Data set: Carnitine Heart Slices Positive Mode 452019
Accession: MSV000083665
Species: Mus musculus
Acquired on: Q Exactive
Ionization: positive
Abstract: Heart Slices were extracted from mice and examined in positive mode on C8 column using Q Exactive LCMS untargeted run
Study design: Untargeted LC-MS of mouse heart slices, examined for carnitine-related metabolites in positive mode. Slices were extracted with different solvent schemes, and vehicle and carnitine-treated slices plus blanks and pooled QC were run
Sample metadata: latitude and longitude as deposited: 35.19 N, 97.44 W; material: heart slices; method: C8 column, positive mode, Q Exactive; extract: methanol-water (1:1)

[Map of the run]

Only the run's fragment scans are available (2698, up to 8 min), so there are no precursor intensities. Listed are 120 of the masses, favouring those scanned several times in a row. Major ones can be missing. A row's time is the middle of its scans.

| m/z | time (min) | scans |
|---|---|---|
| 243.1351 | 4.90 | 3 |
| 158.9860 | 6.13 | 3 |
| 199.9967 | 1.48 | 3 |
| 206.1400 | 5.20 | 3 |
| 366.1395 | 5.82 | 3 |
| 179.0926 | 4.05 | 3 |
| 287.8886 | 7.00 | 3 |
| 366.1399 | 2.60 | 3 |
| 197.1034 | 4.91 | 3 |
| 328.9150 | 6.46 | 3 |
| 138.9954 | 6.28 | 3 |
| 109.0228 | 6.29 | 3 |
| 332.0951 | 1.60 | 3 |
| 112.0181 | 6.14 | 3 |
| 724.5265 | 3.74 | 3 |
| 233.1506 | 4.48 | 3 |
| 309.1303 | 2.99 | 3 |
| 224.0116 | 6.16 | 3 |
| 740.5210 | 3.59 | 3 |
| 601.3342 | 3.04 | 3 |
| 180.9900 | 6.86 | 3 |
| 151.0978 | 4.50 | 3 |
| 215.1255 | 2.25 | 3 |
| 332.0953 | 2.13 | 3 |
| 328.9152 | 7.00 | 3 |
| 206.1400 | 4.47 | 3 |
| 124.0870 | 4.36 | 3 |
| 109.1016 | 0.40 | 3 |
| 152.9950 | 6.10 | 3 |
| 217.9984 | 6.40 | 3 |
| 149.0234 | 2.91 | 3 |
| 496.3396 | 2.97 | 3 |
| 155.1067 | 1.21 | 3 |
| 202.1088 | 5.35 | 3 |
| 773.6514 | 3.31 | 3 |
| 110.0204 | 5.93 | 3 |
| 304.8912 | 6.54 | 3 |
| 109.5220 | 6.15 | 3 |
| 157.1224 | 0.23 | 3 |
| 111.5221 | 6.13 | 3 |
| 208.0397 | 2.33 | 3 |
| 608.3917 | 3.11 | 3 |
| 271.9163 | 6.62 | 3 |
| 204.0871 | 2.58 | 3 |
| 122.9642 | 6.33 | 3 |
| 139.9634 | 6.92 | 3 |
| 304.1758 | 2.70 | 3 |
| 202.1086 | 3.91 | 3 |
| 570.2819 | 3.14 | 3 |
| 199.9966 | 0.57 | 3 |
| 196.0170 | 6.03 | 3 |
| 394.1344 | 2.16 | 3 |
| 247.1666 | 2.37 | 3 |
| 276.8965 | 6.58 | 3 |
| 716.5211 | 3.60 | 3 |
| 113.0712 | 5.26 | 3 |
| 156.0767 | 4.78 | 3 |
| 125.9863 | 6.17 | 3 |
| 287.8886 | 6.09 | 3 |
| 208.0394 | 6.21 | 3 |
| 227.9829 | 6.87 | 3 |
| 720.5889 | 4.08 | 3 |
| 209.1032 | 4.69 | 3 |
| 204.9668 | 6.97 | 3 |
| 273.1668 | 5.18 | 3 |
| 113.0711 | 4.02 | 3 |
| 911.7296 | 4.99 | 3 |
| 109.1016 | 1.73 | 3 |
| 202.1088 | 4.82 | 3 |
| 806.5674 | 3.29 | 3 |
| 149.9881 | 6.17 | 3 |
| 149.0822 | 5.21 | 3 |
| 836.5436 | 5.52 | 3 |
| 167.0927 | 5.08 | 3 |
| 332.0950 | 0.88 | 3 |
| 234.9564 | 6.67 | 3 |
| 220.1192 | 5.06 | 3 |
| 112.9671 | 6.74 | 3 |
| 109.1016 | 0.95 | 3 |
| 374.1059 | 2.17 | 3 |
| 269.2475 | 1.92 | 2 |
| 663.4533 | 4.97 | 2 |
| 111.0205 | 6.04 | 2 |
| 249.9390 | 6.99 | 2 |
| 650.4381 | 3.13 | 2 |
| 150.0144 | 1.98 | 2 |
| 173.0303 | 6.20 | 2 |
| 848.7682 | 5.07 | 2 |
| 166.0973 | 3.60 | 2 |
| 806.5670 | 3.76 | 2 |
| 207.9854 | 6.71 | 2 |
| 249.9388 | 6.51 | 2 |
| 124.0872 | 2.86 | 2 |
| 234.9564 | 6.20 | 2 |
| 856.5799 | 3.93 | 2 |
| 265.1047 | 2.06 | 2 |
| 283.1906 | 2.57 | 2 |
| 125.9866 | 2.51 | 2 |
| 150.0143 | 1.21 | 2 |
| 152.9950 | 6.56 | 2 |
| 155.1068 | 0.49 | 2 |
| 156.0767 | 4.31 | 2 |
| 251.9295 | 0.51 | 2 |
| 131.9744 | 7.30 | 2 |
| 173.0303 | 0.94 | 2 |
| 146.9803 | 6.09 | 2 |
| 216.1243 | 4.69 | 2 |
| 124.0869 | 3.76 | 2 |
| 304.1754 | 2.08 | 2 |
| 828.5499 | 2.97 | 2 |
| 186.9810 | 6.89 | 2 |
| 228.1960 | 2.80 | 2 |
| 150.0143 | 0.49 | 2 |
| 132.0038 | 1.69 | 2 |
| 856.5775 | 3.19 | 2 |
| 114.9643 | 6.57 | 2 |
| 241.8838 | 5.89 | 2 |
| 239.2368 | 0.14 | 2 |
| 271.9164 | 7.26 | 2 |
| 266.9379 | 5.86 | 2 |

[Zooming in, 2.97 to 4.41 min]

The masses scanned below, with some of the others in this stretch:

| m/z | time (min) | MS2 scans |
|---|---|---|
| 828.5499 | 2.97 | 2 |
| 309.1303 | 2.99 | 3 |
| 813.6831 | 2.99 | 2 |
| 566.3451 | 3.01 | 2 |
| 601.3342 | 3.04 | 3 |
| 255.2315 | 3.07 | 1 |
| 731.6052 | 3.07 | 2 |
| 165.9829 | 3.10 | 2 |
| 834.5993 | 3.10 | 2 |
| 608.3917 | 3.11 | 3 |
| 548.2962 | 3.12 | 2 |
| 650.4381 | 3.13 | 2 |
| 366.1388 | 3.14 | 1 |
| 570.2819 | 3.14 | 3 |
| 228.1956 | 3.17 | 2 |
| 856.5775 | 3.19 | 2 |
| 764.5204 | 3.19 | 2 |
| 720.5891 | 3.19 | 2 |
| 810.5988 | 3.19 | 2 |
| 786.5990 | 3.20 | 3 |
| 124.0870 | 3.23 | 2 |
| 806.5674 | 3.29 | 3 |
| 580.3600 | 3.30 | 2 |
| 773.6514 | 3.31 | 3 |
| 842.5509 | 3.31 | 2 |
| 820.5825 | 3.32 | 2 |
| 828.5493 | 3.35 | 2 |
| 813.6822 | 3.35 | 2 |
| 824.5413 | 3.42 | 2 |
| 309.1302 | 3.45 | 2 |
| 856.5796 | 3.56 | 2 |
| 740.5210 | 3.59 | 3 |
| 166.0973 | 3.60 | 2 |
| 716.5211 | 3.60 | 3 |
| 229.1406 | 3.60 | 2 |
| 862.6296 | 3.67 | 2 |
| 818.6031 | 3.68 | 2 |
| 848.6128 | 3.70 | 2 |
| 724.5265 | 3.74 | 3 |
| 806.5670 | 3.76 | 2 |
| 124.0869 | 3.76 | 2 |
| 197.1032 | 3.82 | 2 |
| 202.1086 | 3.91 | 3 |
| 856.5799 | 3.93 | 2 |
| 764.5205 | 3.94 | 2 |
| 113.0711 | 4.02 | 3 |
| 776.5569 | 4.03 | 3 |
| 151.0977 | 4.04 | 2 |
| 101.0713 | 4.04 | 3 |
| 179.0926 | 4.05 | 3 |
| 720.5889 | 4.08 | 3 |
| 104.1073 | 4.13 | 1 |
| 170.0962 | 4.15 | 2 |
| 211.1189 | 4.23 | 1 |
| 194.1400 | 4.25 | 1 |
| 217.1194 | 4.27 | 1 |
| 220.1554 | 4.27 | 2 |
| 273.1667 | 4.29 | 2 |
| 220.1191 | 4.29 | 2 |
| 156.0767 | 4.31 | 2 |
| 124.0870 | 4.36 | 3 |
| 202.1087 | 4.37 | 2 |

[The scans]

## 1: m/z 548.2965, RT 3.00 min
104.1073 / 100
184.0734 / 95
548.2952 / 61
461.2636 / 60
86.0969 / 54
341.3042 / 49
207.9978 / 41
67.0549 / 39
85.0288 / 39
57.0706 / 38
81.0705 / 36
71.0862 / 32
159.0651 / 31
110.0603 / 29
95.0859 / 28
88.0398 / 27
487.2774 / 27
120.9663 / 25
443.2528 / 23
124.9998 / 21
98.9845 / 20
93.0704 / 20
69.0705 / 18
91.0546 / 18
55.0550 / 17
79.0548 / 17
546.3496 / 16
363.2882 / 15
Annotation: Best ion formula, uncertain: C24H48NNaO9P+.
Peaks: 548.2952: precursor; 363.2882: C21H40NaO3+; 207.9978: C3H8NNaO6P+; 159.0651: C7H11O4+; 110.0603: C6H8NO+; 104.1073: C5H14NO+; 95.0859: C7H11+; 93.0704: C7H9+; 91.0546: C7H7+; 88.0398: C3H6NO2+; 86.0969: C5H12N+; 85.0288: C4H5O2+; 81.0705: C6H9+; 79.0548: C6H7+; 71.0862: C5H11+; 69.0705: C5H9+; 67.0549: C5H7+; 57.0706: C4H9+; 55.0550: C4H7+

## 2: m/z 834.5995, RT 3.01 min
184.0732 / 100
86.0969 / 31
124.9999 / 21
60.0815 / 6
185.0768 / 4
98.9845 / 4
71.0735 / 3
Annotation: PC 40:6, C48H84NO8P, [M+H]+; phosphatidylcholine by its class-specific fragments.
Peaks: 184.0732: C5H15NO4P+; 124.9999: C2H6O4P+; 86.0969: C5H12N+; 60.0815: C3H10N+

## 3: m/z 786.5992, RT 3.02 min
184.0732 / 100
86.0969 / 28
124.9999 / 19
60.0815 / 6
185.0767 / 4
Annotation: Fragments are those of a phosphatidylcholine. Mass fits PC 36:2, C44H84NO8P, as [M+H]+.
Peaks: 184.0732: C5H15NO4P+; 124.9999: C2H6O4P+; 86.0969: C5H12N+; 60.0815: C3H10N+

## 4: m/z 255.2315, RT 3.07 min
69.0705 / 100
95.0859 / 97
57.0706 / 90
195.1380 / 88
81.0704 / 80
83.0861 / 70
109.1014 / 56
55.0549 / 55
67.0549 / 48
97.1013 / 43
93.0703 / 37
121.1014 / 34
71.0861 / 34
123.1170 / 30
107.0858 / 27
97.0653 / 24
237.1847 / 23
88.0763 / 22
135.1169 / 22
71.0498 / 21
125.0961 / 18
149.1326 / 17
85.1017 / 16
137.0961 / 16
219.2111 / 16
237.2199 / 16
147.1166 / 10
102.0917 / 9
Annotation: Composition C16H31O2+; not identified further. Likely class: Fatty Acyls.
Peaks: 219.2111: C16H27+ (loss of 2 H2O); 137.0961: C9H13O+; 135.1169: C10H15+; 125.0961: C8H13O+; 123.1170: C9H15+; 121.1014: C9H13+; 109.1014: C8H13+; 107.0858: C8H11+; 97.1013: C7H13+; 97.0653: C6H9O+; 95.0859: C7H11+; 93.0703: C7H9+; 85.1017: C6H13+; 83.0861: C6H11+; 81.0704: C6H9+; 71.0861: C5H11+; 71.0498: C4H7O+; 69.0705: C5H9+; 67.0549: C5H7+; 57.0706: C4H9+; 55.0549: C4H7+

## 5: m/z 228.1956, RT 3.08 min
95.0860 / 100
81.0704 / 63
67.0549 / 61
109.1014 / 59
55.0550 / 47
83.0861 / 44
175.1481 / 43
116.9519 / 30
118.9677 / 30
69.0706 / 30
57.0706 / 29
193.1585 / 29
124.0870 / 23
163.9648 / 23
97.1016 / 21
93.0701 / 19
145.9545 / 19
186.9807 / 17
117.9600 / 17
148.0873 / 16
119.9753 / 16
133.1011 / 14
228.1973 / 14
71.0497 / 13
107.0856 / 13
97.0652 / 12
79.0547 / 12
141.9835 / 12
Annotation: Composition C13H26NO2+; not identified further.
Peaks: 228.1973: precursor; 193.1585: C13H21O+ (loss of H2O + NH3); 175.1481: C13H19+ (loss of 2 H2O + NH3); 133.1011: C10H13+; 109.1014: C8H13+; 107.0856: C8H11+; 97.1016: C7H13+; 97.0652: C6H9O+; 95.0860: C7H11+; 93.0701: C7H9+; 83.0861: C6H11+; 81.0704: C6H9+; 79.0547: C6H7+; 71.0497: C4H7O+; 69.0706: C5H9+; 67.0549: C5H7+; 57.0706: C4H9+; 55.0550: C4H7+

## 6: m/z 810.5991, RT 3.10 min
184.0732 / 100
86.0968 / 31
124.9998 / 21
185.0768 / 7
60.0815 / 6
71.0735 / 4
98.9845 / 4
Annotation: PC 38:4, C46H84NO8P, [M+H]+; phosphatidylcholine by its class-specific fragments.
Peaks: 184.0732: C5H15NO4P+; 124.9998: C2H6O4P+; 86.0968: C5H12N+; 60.0815: C3H10N+

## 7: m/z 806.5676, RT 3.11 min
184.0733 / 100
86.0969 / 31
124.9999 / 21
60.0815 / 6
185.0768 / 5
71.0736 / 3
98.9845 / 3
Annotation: phosphatidylcholine; PC 38:6; C46H80NO8P; [M+H]+.
Peaks: 184.0733: C5H15NO4P+; 124.9999: C2H6O4P+; 86.0969: C5H12N+; 60.0815: C3H10N+

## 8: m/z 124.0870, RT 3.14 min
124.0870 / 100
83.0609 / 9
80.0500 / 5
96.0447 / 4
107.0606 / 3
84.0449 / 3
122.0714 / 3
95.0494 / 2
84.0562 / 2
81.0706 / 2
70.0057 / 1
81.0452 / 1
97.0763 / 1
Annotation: Composition C6H10N3+; not identified further.
Peaks: 124.0870: precursor; 107.0606: C6H7N2+ (loss of NH3); 97.0763: C5H9N2+ (loss of HCN); 84.0562: C3H6N3+ (loss of C3H4); 83.0609: C4H7N2+ (loss of C2H3N); 81.0452: C4H5N2+ (loss of C2H5N); 80.0500: C5H6N+ (loss of CH4N2)

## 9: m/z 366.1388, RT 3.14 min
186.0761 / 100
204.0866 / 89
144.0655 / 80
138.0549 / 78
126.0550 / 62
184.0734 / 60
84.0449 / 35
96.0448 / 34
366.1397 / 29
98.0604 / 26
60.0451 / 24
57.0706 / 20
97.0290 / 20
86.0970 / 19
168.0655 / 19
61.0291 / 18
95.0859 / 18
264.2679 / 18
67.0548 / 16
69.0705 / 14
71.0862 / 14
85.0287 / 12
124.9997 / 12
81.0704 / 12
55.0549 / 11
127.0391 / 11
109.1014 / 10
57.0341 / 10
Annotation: Precursor ion composition C14H24NO10+; no structure assigned.
Peaks: 366.1397: precursor; 204.0866: C8H14NO5+; 186.0761: C8H12NO4+; 168.0655: C8H10NO3+; 144.0655: C6H10NO3+; 138.0549: C7H8NO2+; 127.0391: C6H7O3+; 126.0550: C6H8NO2+; 109.1014: C8H13+; 98.0604: C5H8NO+; 97.0290: C5H5O2+; 96.0448: C5H6NO+; 95.0859: C7H11+; 86.0970: C5H12N+; 85.0287: C4H5O2+; 84.0449: C4H6NO+; 81.0704: C6H9+; 71.0862: C5H11+; 69.0705: C5H9+; 67.0548: C5H7+; 61.0291: C2H5O2+; 60.0451: C2H6NO+; 57.0706: C4H9+; 57.0341: C3H5O+; 55.0549: C4H7+

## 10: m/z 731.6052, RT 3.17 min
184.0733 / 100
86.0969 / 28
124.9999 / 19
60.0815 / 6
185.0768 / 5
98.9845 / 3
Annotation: sphingomyelin; SM 36:1;O2; C41H83N2O6P; [M+H]+.
Peaks: 184.0733: C5H15NO4P+; 124.9999: C2H6O4P+; 86.0969: C5H12N+; 60.0815: C3H10N+

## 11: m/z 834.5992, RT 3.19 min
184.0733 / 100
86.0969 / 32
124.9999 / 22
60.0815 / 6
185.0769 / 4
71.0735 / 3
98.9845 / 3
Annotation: [M+H]+ of PC 40:6, C48H84NO8P (rule-based lipid annotation).
Peaks: 184.0733: C5H15NO4P+; 124.9999: C2H6O4P+; 86.0969: C5H12N+; 60.0815: C3H10N+

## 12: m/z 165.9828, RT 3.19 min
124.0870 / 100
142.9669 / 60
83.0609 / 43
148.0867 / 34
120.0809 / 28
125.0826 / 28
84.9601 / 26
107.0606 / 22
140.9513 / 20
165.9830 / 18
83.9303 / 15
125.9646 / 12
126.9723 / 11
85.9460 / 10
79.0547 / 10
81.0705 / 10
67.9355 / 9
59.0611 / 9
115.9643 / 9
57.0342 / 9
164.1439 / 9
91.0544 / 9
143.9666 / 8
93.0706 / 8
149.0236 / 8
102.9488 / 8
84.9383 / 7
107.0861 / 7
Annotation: No annotation.

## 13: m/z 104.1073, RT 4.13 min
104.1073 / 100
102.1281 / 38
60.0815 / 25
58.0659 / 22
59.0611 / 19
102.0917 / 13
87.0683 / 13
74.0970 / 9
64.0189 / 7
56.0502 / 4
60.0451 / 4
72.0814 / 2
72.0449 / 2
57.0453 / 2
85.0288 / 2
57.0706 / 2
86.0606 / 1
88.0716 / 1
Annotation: Best ion formula, uncertain: C5H14NO+.

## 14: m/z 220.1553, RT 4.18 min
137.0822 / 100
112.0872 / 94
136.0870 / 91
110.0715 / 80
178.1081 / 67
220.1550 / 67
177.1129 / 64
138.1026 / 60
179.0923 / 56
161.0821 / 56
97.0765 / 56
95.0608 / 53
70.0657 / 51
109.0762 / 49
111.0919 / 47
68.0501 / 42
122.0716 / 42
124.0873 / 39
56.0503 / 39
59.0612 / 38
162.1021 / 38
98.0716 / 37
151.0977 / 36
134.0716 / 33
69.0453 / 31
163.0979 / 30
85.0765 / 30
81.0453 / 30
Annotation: Best ion formula, uncertain: C11H18N5+.
Peaks: 220.1550: precursor; 163.0979: C8H11N4+ (loss of C3H7N); 162.1021: C9H12N3+ (loss of C2H6N2); 161.0821: C8H9N4+ (loss of C3H9N); 151.0977: C7H11N4+ (loss of C4H7N); 138.1026: C7H12N3+ (loss of C4H6N2); 137.0822: C6H9N4+ (loss of C5H9N); 136.0870: C7H10N3+ (loss of C4H8N2); 134.0716: C7H8N3+ (loss of C4H10N2); 124.0873: C6H10N3+ (loss of C5H8N2); 122.0716: C6H8N3+ (loss of C5H10N2); 112.0872: C5H10N3+; 111.0919: C6H11N2+; 110.0715: C5H8N3+; 109.0762: C6H9N2+; 98.0716: C4H8N3+; 97.0765: C5H9N2+; 95.0608: C5H7N2+; 85.0765: C4H9N2+; 81.0453: C4H5N2+; 70.0657: C4H8N+; 69.0453: C3H5N2+; 68.0501: C4H6N+; 59.0612: C2H7N2+; 56.0503: C3H6N+

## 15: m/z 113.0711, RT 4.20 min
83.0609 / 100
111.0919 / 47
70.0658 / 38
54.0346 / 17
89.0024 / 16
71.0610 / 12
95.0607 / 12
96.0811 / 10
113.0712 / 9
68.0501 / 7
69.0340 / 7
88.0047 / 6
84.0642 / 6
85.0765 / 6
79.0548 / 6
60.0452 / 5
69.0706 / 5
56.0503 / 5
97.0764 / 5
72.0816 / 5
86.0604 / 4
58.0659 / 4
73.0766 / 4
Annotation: C5H9N2O+; most likely C5H8N2O as [M+H]+. No structure assigned.
Structure candidates for C5H8N2O [M+H]+, most likely first: 5% 2H-pyrimidin-1-ylmethanol, OCN1C=CC=NC1; 5% 3-(2-oxoethylamino)propanenitrile, N#CCCNCC=O; 90% something else
Peaks: 113.0712: precursor; 95.0607: C5H7N2+ (loss of H2O); 86.0604: C4H8NO+ (loss of HCN); 85.0765: C4H9N2+ (loss of CO); 83.0609: C4H7N2+ (loss of CH2O); 71.0610: C3H7N2+ (loss of C2H2O); 70.0658: C4H8N+ (loss of HNCO); 69.0340: C4H5O+ (loss of CH4N2); 68.0501: C4H6N+ (loss of CH3NO); 60.0452: C2H6NO+ (loss of C3H3N); 58.0659: C3H8N+ (loss of C2HNO); 56.0503: C3H6N+ (loss of C2H3NO); 54.0346: C3H4N+ (loss of C2H5NO)

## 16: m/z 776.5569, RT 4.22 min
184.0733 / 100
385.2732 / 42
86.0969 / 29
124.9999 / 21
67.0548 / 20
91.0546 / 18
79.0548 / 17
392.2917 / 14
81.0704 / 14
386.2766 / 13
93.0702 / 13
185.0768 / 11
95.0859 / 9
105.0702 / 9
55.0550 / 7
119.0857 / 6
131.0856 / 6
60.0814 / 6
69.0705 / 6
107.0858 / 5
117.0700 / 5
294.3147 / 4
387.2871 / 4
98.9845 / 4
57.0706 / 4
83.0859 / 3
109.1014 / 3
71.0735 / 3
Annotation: Best ion formula, uncertain: C45H79NO7P+. Likely class: Glycerophospholipids.
Peaks: 392.2917: C24H40O4+•; 385.2732: C18H42O6P+; 184.0733: C5H15NO4P+; 131.0856: C10H11+; 124.9999: C2H6O4P+; 119.0857: C9H11+; 117.0700: C9H9+; 107.0858: C8H11+; 105.0702: C8H9+; 95.0859: C7H11+; 93.0702: C7H9+; 91.0546: C7H7+; 86.0969: C5H12N+; 81.0704: C6H9+; 79.0548: C6H7+; 69.0705: C5H9+; 67.0548: C5H7+; 60.0814: C3H10N+; 55.0550: C4H7+

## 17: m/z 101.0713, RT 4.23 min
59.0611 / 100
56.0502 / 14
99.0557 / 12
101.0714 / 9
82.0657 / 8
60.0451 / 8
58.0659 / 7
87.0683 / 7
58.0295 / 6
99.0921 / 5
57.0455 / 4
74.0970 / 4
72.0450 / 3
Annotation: C4H9N2O+; most likely C4H8N2O as [M+H]+. No structure assigned.
Peaks: 101.0714: precursor; 60.0451: C2H6NO+ (loss of C2H3N); 59.0611: C2H7N2+ (loss of C2H2O); 58.0659: C3H8N+ (loss of HNCO); 58.0295: C2H4NO+ (loss of C2H5N); 57.0455: C2H5N2+ (loss of C2H4O); 56.0502: C3H6N+ (loss of CH3NO)

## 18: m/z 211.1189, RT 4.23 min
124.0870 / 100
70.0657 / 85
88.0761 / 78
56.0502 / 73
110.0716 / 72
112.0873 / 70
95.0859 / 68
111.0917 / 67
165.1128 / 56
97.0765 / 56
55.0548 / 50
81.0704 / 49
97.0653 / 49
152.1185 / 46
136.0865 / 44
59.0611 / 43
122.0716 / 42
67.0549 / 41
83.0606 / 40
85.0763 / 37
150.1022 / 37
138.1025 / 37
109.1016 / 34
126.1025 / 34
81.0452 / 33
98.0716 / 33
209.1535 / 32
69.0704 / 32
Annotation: Best ion formula, uncertain: C9H15N4O2+. This spectrum alone may not be enough to confirm it.
Peaks: 152.1185: C8H14N3+ (loss of CHNO2); 150.1022: C8H12N3+ (loss of CH3NO2); 138.1025: C7H12N3+ (loss of C2H3NO2); 136.0865: C7H10N3+ (loss of C2H5NO2); 126.1025: C6H12N3+ (loss of C3H3NO2); 124.0870: C6H10N3+ (loss of C3H5NO2); 122.0716: C6H8N3+ (loss of C3H7NO2); 112.0873: C5H10N3+ (loss of C4H5NO2); 111.0917: C6H11N2+; 110.0716: C5H8N3+; 98.0716: C4H8N3+; 97.0765: C5H9N2+; 97.0653: C6H9O+; 95.0859: C7H11+; 88.0761: C4H10NO+; 85.0763: C4H9N2+; 83.0606: C4H7N2+; 81.0704: C6H9+; 81.0452: C4H5N2+; 70.0657: C4H8N+; 69.0704: C5H9+; 67.0549: C5H7+; 59.0611: C2H7N2+; 56.0502: C3H6N+; 55.0548: C4H7+

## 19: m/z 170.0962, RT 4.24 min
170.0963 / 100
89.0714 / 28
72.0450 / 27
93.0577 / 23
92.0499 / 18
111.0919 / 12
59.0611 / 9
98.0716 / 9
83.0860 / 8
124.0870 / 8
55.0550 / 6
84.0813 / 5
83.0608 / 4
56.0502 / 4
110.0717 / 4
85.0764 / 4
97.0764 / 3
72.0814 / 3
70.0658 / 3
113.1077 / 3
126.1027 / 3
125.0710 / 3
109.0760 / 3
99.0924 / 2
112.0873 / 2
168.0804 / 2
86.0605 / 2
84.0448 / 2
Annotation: Composition C12H12N+; not identified further.

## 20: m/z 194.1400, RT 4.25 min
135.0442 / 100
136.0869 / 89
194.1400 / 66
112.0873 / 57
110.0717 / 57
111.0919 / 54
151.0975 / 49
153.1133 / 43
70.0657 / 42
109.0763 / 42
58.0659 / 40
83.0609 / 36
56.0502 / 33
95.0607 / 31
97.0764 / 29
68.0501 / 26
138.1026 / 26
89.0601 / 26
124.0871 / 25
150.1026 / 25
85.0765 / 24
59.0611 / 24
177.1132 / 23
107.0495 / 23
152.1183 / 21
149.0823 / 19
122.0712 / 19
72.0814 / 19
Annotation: Best ion formula, uncertain: C9H16N5+.
Peaks: 194.1400: precursor; 153.1133: C7H13N4+ (loss of C2H3N); 152.1183: C8H14N3+ (loss of CH2N2); 151.0975: C7H11N4+ (loss of C2H5N); 150.1026: C8H12N3+ (loss of CH4N2); 149.0823: C7H9N4+ (loss of C2H7N); 138.1026: C7H12N3+ (loss of C2H4N2); 136.0869: C7H10N3+ (loss of C2H6N2); 124.0871: C6H10N3+ (loss of C3H6N2); 122.0712: C6H8N3+ (loss of C3H8N2); 112.0873: C5H10N3+ (loss of C4H6N2); 111.0919: C6H11N2+ (loss of C3H5N3); 110.0717: C5H8N3+ (loss of C4H8N2); 109.0763: C6H9N2+ (loss of C3H7N3); 97.0764: C5H9N2+ (loss of C4H7N3); 95.0607: C5H7N2+ (loss of C4H9N3); 85.0765: C4H9N2+; 83.0609: C4H7N2+; 72.0814: C4H10N+; 70.0657: C4H8N+; 68.0501: C4H6N+; 59.0611: C2H7N2+; 58.0659: C3H8N+; 56.0502: C3H6N+

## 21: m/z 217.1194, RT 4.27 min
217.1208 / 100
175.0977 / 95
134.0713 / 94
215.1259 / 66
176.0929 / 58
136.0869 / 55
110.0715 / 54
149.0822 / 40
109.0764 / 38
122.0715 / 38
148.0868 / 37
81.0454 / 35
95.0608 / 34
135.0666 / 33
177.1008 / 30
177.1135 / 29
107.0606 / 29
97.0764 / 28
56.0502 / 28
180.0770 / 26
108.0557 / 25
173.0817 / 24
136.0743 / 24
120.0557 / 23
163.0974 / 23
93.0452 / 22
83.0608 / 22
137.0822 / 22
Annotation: Best ion formula, uncertain: C10H13N6+.
Peaks: 217.1208: precursor; 176.0929: C8H10N5+ (loss of C2H3N); 175.0977: C9H11N4+ (loss of CH2N2); 173.0817: C9H9N4+ (loss of CH4N2); 163.0974: C8H11N4+ (loss of C2H2N2); 149.0822: C7H9N4+ (loss of C3H4N2); 148.0868: C8H10N3+ (loss of C2H3N3); 137.0822: C6H9N4+ (loss of C4H4N2); 136.0869: C7H10N3+ (loss of C3H3N3); 135.0666: C6H7N4+ (loss of C4H6N2); 134.0713: C7H8N3+ (loss of C3H5N3); 122.0715: C6H8N3+ (loss of C4H5N3); 120.0557: C6H6N3+ (loss of C4H7N3); 110.0715: C5H8N3+; 109.0764: C6H9N2+; 108.0557: C5H6N3+; 107.0606: C6H7N2+; 97.0764: C5H9N2+; 95.0608: C5H7N2+; 93.0452: C5H5N2+; 83.0608: C4H7N2+; 81.0454: C4H5N2+; 56.0502: C3H6N+

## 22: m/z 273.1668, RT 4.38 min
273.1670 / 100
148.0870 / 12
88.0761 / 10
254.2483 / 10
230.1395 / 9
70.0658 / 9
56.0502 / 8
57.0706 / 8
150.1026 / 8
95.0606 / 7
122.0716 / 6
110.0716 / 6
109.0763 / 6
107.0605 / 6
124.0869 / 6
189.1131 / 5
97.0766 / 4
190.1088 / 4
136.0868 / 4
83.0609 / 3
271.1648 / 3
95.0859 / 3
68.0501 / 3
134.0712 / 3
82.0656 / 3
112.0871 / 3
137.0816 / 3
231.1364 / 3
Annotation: Best ion formula, uncertain: C10H21N6O3+. This spectrum alone may not be enough to confirm it.
Structure candidates for C10H20N6O3 [M+H]+, most likely first: 9% NC(N)=NCCCC(N)C(=O)NCC(=O)NCC=O; 7% CC(=O)NC(CCCN=C(N)N)C(=O)NCC(N)=O (in silico); 3% NCC(=O)NC(CCCN=C(N)N)C(=O)NCC=O; 81% something else
Peaks: 273.1670: precursor; 190.1088: C9H12N5+; 150.1026: C8H12N3+; 148.0870: C8H10N3+; 136.0868: C7H10N3+; 134.0712: C7H8N3+; 124.0869: C6H10N3+; 122.0716: C6H8N3+; 112.0871: C5H10N3+; 110.0716: C5H8N3+; 109.0763: C6H9N2+; 107.0605: C6H7N2+; 97.0766: C5H9N2+; 95.0606: C5H7N2+; 88.0761: C4H10NO+; 83.0609: C4H7N2+; 82.0656: C5H8N+; 70.0658: C4H8N+; 68.0501: C4H6N+; 57.0706: C4H9+; 56.0502: C3H6N+

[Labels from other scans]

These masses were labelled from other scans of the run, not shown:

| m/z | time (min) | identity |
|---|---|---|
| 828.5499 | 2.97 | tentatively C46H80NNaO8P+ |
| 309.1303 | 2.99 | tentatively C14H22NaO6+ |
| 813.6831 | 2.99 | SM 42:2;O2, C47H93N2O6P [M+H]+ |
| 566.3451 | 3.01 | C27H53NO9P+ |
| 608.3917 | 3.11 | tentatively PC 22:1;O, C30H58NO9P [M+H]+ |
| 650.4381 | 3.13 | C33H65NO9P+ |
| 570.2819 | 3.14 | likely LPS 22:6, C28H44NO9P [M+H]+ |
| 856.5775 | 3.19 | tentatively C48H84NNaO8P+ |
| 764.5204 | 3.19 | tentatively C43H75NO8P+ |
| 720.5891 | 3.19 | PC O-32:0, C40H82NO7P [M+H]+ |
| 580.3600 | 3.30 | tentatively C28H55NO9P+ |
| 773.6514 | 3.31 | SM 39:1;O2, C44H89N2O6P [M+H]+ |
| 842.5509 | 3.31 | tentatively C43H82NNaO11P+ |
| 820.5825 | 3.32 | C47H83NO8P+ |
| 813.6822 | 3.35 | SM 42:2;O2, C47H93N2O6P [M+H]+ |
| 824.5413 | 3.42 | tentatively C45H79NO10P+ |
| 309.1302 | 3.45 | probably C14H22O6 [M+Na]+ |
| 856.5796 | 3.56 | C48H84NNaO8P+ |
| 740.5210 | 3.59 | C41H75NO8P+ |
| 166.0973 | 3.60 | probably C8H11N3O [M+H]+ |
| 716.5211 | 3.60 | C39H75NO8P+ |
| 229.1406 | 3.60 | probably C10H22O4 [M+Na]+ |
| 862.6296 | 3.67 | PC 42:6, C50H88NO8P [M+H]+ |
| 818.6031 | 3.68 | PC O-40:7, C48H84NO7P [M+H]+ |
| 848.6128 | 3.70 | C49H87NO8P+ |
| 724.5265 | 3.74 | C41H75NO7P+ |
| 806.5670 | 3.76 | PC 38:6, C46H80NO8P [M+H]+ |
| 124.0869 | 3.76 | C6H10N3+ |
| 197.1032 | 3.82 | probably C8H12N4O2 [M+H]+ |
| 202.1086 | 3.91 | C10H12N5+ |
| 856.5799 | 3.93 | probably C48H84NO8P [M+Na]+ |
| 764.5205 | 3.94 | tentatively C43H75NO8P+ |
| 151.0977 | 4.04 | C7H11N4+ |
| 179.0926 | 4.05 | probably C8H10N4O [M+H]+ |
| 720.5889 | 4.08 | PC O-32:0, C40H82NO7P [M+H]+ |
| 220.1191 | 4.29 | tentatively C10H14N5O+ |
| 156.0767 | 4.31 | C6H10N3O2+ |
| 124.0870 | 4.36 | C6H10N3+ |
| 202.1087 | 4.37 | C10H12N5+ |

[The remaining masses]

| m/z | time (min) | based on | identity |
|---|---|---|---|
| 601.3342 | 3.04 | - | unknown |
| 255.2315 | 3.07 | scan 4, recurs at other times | C16H31O2+ (perhaps background, or a peak's tail) |
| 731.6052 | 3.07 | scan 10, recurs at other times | SM 36:1;O2, C41H83N2O6P [M+H]+ (perhaps background, or a peak's tail) |
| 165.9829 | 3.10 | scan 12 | unknown |
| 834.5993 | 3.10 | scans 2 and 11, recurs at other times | PC 40:6, C48H84NO8P [M+H]+ (perhaps background, or a peak's tail) |
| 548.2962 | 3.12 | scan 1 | tentatively C24H48NNaO9P+ |
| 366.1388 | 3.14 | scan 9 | C14H24NO10+ |
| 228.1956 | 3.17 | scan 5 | C13H26NO2+ |
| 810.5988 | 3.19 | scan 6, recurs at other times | PC 38:4, C46H84NO8P [M+H]+ (perhaps background, or a peak's tail) |
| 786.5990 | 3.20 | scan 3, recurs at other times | PC 36:2, C44H84NO8P [M+H]+ (perhaps background, or a peak's tail) |
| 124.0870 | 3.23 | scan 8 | C6H10N3+ |
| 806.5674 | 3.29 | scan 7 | PC 38:6, C46H80NO8P [M+H]+ |
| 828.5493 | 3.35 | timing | probably [M+Na]+ of the molecule that gives 806.5674 (PC 38:6) |
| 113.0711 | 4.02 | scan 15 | probably C5H8N2O [M+H]+ |
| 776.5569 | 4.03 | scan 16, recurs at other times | tentatively C45H79NO7P+ (perhaps background, or a peak's tail) |
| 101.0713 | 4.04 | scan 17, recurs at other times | probably C4H8N2O [M+H]+ (perhaps background, or a peak's tail) |
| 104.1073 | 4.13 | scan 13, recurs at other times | tentatively C5H14NO+ (perhaps background, or a peak's tail) |
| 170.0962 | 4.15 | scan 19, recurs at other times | probably C12H12N+ (perhaps background, or a peak's tail) |
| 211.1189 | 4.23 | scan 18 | tentatively C9H15N4O2+ |
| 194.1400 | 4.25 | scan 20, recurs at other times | tentatively C9H16N5+ (perhaps background, or a peak's tail) |
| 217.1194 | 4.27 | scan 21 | tentatively C10H13N6+ |
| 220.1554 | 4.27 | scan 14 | tentatively C11H18N5+ |
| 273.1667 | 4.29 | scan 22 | tentatively C10H21N6O3+ |

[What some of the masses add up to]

- At 3.29 min, 2 masses probably come from one molecule, PC 38:6 (C46H80NO8P): 806.5674 [M+H]+ and 828.5493 [M+Na]+.